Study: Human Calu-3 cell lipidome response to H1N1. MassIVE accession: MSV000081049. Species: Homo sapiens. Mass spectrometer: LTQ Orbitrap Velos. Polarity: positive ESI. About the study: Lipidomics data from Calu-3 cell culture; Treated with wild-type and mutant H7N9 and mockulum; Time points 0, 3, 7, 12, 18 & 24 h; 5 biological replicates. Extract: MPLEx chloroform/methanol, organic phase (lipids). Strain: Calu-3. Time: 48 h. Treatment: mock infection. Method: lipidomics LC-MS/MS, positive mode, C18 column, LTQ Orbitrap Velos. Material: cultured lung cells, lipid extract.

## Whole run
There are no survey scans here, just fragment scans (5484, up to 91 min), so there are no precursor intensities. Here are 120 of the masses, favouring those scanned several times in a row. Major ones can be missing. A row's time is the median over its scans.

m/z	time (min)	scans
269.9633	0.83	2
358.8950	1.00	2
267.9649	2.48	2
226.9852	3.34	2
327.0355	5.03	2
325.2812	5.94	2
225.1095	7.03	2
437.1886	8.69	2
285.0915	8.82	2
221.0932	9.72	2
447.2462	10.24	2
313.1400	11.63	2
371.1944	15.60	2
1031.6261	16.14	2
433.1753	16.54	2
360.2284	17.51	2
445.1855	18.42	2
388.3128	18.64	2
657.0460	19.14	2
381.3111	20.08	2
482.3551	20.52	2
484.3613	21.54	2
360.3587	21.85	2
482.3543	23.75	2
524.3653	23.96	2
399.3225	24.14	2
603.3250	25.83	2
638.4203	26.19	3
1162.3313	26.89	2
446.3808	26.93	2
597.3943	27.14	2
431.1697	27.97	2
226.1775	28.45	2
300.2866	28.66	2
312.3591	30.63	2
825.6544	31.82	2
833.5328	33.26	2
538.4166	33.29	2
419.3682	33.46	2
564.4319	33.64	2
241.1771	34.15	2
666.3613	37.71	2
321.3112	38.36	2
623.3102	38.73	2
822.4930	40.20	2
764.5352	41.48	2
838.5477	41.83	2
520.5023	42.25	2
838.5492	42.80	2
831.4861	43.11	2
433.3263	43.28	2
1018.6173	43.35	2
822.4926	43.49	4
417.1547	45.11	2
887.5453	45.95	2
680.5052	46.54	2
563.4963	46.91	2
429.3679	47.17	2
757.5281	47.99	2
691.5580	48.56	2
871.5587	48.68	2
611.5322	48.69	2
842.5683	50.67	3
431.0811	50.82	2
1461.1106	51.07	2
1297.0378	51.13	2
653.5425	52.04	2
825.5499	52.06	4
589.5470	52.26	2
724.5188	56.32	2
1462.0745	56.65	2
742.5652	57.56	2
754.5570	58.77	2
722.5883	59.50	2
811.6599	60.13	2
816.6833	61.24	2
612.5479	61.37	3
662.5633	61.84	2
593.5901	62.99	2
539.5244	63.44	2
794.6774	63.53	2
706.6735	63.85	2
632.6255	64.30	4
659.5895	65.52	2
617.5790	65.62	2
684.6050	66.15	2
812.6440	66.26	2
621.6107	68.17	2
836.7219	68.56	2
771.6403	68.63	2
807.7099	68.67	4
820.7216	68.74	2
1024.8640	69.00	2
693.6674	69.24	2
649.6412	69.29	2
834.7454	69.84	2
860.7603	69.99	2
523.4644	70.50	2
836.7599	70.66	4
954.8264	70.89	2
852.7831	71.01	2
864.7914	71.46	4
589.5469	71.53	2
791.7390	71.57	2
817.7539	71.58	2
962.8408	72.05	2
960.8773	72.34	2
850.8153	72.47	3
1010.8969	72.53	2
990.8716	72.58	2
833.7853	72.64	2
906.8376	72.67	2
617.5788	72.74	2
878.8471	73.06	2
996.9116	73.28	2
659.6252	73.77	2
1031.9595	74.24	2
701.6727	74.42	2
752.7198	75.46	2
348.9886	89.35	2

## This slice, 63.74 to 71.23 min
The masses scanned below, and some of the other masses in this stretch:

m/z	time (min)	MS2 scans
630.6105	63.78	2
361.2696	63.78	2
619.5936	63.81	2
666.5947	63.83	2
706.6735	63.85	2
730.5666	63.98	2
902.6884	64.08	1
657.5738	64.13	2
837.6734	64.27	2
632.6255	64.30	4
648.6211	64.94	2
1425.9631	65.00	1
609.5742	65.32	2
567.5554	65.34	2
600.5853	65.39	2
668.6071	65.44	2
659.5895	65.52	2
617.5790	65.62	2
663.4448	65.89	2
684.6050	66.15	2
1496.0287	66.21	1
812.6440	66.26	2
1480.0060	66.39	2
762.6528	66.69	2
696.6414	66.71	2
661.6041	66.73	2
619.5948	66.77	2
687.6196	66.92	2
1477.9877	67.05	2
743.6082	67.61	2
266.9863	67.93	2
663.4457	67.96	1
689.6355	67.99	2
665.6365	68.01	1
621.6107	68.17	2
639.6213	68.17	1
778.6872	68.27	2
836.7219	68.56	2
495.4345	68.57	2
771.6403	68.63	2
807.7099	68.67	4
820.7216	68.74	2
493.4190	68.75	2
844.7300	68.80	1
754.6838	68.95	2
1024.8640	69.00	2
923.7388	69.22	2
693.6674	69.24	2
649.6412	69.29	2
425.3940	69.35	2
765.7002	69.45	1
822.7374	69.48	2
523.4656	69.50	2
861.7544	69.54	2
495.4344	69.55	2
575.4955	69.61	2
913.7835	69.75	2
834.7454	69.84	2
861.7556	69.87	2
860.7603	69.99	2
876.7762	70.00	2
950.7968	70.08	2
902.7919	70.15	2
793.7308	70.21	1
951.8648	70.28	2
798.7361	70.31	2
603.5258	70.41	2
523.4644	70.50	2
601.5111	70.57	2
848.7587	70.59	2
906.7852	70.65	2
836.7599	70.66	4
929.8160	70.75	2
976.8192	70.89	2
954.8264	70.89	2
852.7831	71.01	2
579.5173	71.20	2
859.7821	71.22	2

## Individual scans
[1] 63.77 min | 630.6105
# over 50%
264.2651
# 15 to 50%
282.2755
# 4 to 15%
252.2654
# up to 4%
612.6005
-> Likely inorganic or metal-containing ion. This scan alone may not settle the call.

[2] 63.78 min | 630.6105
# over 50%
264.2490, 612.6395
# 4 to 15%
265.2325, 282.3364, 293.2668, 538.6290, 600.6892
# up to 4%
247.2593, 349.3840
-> Likely inorganic or metal-containing ion. This scan alone may not settle the call.

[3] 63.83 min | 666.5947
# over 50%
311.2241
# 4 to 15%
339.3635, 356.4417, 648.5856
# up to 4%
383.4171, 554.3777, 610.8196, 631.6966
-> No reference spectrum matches. Candidate ion formulas, none certain: C41H81NO3P+ 0.18; C43H76N3O2+ 0.08. Neutral losses: H2O to 648.5856.

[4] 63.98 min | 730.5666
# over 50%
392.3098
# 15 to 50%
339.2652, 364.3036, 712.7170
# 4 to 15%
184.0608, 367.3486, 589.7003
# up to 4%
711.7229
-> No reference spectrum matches. Candidate ion formulas, none certain: C41H82NO5P2+ 0.26.

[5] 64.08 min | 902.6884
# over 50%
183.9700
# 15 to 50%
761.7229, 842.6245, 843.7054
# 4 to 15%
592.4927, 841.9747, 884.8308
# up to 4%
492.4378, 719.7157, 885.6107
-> Best ion formula, uncertain: C50H97NO10P+. This scan alone may not settle the call. Much of the strong signal is not assigned to this ion.

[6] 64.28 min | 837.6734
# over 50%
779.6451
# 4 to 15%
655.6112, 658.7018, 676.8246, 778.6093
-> Best ion formula, uncertain: C50H94O7P+. Another ion of the same compound would help confirm this. Much of the strong signal is not assigned to this ion.

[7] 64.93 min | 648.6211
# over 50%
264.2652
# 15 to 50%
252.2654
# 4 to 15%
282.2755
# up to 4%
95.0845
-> Likely inorganic or metal-containing ion. This scan alone may not settle the call.

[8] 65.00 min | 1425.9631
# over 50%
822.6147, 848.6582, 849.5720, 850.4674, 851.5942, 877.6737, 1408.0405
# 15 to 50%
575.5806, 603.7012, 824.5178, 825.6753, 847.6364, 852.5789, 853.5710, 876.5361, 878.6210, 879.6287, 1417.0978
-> Best ion formula, uncertain: C77H142NaO17P2+. The selected precursor is its M+2 isotope peak.

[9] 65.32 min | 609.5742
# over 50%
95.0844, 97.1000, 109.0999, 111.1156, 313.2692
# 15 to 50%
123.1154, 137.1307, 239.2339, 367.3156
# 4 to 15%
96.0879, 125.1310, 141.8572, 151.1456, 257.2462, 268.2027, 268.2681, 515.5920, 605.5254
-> Best ion formula, uncertain: C39H75O4+. The selected precursor is its M+2 isotope peak.

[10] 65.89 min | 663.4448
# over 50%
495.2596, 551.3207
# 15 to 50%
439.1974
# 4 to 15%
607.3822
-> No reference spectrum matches. Candidate ion formulas, none certain: C38H63O9+ 0.20. Neutral losses: C4H8 to 607.3822.

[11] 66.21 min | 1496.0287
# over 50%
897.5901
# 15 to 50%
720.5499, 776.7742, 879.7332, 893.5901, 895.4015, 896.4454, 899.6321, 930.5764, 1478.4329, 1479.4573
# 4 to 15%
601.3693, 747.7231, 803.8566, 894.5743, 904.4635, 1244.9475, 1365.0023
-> Best ion formula, uncertain: C81H150NaO18P2+. Another ion of the same compound would help confirm this. Much of the strong signal is not assigned to this ion.

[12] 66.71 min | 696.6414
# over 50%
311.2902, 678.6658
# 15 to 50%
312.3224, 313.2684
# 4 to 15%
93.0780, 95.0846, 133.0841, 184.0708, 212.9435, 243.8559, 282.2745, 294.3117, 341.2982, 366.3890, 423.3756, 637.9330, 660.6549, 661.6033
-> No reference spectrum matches. Formula: undetermined. Neutral losses: H2O + NH3 to 661.6033. Fragments with one fitting formula: 95.0846 C7H11+.

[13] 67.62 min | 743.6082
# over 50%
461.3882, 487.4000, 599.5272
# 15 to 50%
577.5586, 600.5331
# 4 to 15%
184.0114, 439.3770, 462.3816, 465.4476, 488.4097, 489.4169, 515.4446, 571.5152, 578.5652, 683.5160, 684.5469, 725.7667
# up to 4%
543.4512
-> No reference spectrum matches. Candidate ion formulas, none certain: C42H84N2O6P+ 0.14.

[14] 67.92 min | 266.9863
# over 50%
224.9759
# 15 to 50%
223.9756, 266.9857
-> Likely inorganic or metal-containing ion.

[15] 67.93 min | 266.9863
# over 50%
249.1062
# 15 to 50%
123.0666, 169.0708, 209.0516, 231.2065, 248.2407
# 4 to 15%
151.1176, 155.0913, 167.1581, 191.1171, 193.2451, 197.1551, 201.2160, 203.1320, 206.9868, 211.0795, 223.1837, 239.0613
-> Likely inorganic or metal-containing ion. This scan alone may not settle the call.

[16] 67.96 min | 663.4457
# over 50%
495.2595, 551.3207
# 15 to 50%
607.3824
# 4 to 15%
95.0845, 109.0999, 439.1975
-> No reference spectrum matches. Candidate ion formulas, none certain: C38H63O9+ 0.50. Neutral losses: C4H8 to 607.3824.

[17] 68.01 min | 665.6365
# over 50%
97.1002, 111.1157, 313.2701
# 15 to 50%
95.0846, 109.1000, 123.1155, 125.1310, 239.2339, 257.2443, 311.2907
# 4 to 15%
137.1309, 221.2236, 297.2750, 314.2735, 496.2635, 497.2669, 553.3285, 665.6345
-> Likely inorganic or metal-containing ion. This scan alone may not settle the call.

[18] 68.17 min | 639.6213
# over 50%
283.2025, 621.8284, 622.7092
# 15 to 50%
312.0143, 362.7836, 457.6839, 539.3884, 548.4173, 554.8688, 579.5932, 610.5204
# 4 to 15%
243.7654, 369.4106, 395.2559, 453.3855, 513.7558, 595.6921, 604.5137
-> Likely inorganic or metal-containing ion.

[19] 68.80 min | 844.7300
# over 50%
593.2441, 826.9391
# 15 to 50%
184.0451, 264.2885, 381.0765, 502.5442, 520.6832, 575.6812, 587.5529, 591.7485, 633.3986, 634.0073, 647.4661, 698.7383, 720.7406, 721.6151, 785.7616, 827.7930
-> Best ion formula, uncertain: C53H96NO6+. The selected precursor is its M+2 isotope peak.

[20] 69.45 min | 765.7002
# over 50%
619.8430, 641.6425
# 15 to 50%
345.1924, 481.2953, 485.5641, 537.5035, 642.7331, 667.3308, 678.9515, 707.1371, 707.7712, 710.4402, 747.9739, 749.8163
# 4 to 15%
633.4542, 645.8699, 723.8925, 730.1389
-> Best ion formula, uncertain: C48H93O6+. Another ion of the same compound would help confirm this.

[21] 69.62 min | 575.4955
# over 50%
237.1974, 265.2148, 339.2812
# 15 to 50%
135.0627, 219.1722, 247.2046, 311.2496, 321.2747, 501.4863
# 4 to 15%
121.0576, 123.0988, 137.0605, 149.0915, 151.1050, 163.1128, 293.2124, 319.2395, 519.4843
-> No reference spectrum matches. Formula: undetermined. Fragments with one fitting formula: 149.0915 C5H13N2O3+, 137.0605 C8H9O2+.

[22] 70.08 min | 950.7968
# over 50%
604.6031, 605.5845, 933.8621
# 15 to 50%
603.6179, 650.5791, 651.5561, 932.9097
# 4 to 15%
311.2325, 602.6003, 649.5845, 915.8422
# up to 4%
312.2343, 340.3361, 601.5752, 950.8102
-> Best ion formula, uncertain: C57H109NO7P+. This scan alone may not settle the call.

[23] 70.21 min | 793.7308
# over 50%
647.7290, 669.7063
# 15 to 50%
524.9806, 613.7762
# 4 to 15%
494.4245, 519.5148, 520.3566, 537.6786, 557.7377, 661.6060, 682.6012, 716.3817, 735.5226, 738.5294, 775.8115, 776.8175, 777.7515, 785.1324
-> Best ion formula, uncertain: C50H97O6+. This scan alone may not settle the call.

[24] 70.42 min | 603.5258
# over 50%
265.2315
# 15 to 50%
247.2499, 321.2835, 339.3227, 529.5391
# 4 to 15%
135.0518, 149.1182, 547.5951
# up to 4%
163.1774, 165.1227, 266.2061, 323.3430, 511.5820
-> Best ion formula, uncertain: C39H69O4+. The selected precursor is its M+2 isotope peak.

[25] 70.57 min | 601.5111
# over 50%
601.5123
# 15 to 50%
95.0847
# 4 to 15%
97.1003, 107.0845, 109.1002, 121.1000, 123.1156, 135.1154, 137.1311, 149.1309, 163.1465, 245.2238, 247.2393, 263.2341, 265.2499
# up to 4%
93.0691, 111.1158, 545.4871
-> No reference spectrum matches. Formula: undetermined. Fragments with one fitting formula: 97.1003 C7H13+, 95.0847 C7H11+, 93.0691 C7H9+.

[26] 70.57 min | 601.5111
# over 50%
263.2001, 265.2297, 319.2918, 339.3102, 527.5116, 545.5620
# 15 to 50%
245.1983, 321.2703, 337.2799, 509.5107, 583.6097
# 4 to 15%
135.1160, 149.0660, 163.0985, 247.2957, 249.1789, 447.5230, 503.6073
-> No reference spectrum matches. Formula: undetermined. Neutral losses: C2H2O3 to 527.5116. Fragments with one fitting formula: 135.1160 C10H15+.

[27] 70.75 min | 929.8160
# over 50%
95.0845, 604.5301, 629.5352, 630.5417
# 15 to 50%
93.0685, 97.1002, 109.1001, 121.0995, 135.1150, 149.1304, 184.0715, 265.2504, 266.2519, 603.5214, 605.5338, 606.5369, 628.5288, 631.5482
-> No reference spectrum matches. Formula: undetermined.

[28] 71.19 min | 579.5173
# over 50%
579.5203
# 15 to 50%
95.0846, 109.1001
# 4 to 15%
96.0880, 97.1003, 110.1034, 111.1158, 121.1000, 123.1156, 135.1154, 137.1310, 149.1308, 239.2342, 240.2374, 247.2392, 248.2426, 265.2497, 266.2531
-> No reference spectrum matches. Formula: undetermined. Fragments with one fitting formula: 95.0846 C7H11+.

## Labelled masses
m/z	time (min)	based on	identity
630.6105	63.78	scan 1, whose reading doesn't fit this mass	unlabelled
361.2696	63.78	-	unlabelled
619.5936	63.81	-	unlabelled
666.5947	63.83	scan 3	unlabelled
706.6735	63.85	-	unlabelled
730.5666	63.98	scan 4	unlabelled
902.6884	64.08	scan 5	tentatively C50H97NO10P+ (the spectrum may be mixed)
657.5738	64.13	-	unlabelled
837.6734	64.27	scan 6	tentatively C50H94O7P+ (the spectrum may be mixed)
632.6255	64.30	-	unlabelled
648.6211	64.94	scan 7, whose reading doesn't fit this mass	unlabelled
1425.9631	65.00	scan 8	perhaps an isotope peak of C77H142NaO17P2+
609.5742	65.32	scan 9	perhaps an isotope peak of C39H75O4+
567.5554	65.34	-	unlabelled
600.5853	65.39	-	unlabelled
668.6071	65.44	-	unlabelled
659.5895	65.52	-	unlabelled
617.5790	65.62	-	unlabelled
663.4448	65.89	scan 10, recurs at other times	unlabelled (perhaps background, or a peak's tail)
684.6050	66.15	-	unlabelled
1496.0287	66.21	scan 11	tentatively C81H150NaO18P2+ (the spectrum may be mixed)
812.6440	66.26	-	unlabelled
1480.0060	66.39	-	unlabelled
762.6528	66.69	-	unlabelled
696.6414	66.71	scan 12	unlabelled
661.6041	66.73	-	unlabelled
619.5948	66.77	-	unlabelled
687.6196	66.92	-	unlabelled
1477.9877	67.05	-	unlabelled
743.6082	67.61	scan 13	unlabelled
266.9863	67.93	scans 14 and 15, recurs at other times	probably an inorganic or metal-containing ion (perhaps background, or a peak's tail)
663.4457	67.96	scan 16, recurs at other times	unlabelled (perhaps background, or a peak's tail)
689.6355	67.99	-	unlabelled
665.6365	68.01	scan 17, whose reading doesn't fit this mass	unlabelled
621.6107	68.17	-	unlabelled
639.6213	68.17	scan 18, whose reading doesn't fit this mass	unlabelled
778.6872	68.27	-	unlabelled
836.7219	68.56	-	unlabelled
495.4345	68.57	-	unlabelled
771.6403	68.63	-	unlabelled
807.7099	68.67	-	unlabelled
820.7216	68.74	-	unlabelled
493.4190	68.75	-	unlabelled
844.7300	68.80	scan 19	perhaps an isotope peak of C53H96NO6+
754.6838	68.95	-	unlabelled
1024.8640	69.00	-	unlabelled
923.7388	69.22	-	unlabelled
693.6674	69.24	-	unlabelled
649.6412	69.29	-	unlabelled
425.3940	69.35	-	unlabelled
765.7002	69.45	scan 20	tentatively C48H93O6+
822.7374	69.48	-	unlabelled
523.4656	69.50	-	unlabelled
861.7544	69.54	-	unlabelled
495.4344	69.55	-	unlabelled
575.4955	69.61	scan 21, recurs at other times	unlabelled (perhaps background, or a peak's tail)
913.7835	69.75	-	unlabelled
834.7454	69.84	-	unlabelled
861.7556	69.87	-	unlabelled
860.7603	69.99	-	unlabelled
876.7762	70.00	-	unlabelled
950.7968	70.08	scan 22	tentatively C57H109NO7P+
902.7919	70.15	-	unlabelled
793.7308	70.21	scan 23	tentatively C50H97O6+
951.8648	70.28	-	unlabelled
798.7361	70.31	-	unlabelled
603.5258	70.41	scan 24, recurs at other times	perhaps an isotope peak of C39H69O4+ (perhaps background, or a peak's tail)
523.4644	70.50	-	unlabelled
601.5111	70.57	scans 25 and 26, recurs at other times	unlabelled (perhaps background, or a peak's tail)
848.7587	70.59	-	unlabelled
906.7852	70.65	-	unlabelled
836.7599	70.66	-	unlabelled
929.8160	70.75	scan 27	unlabelled
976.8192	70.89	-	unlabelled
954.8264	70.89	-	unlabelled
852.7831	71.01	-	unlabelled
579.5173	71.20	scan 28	unlabelled
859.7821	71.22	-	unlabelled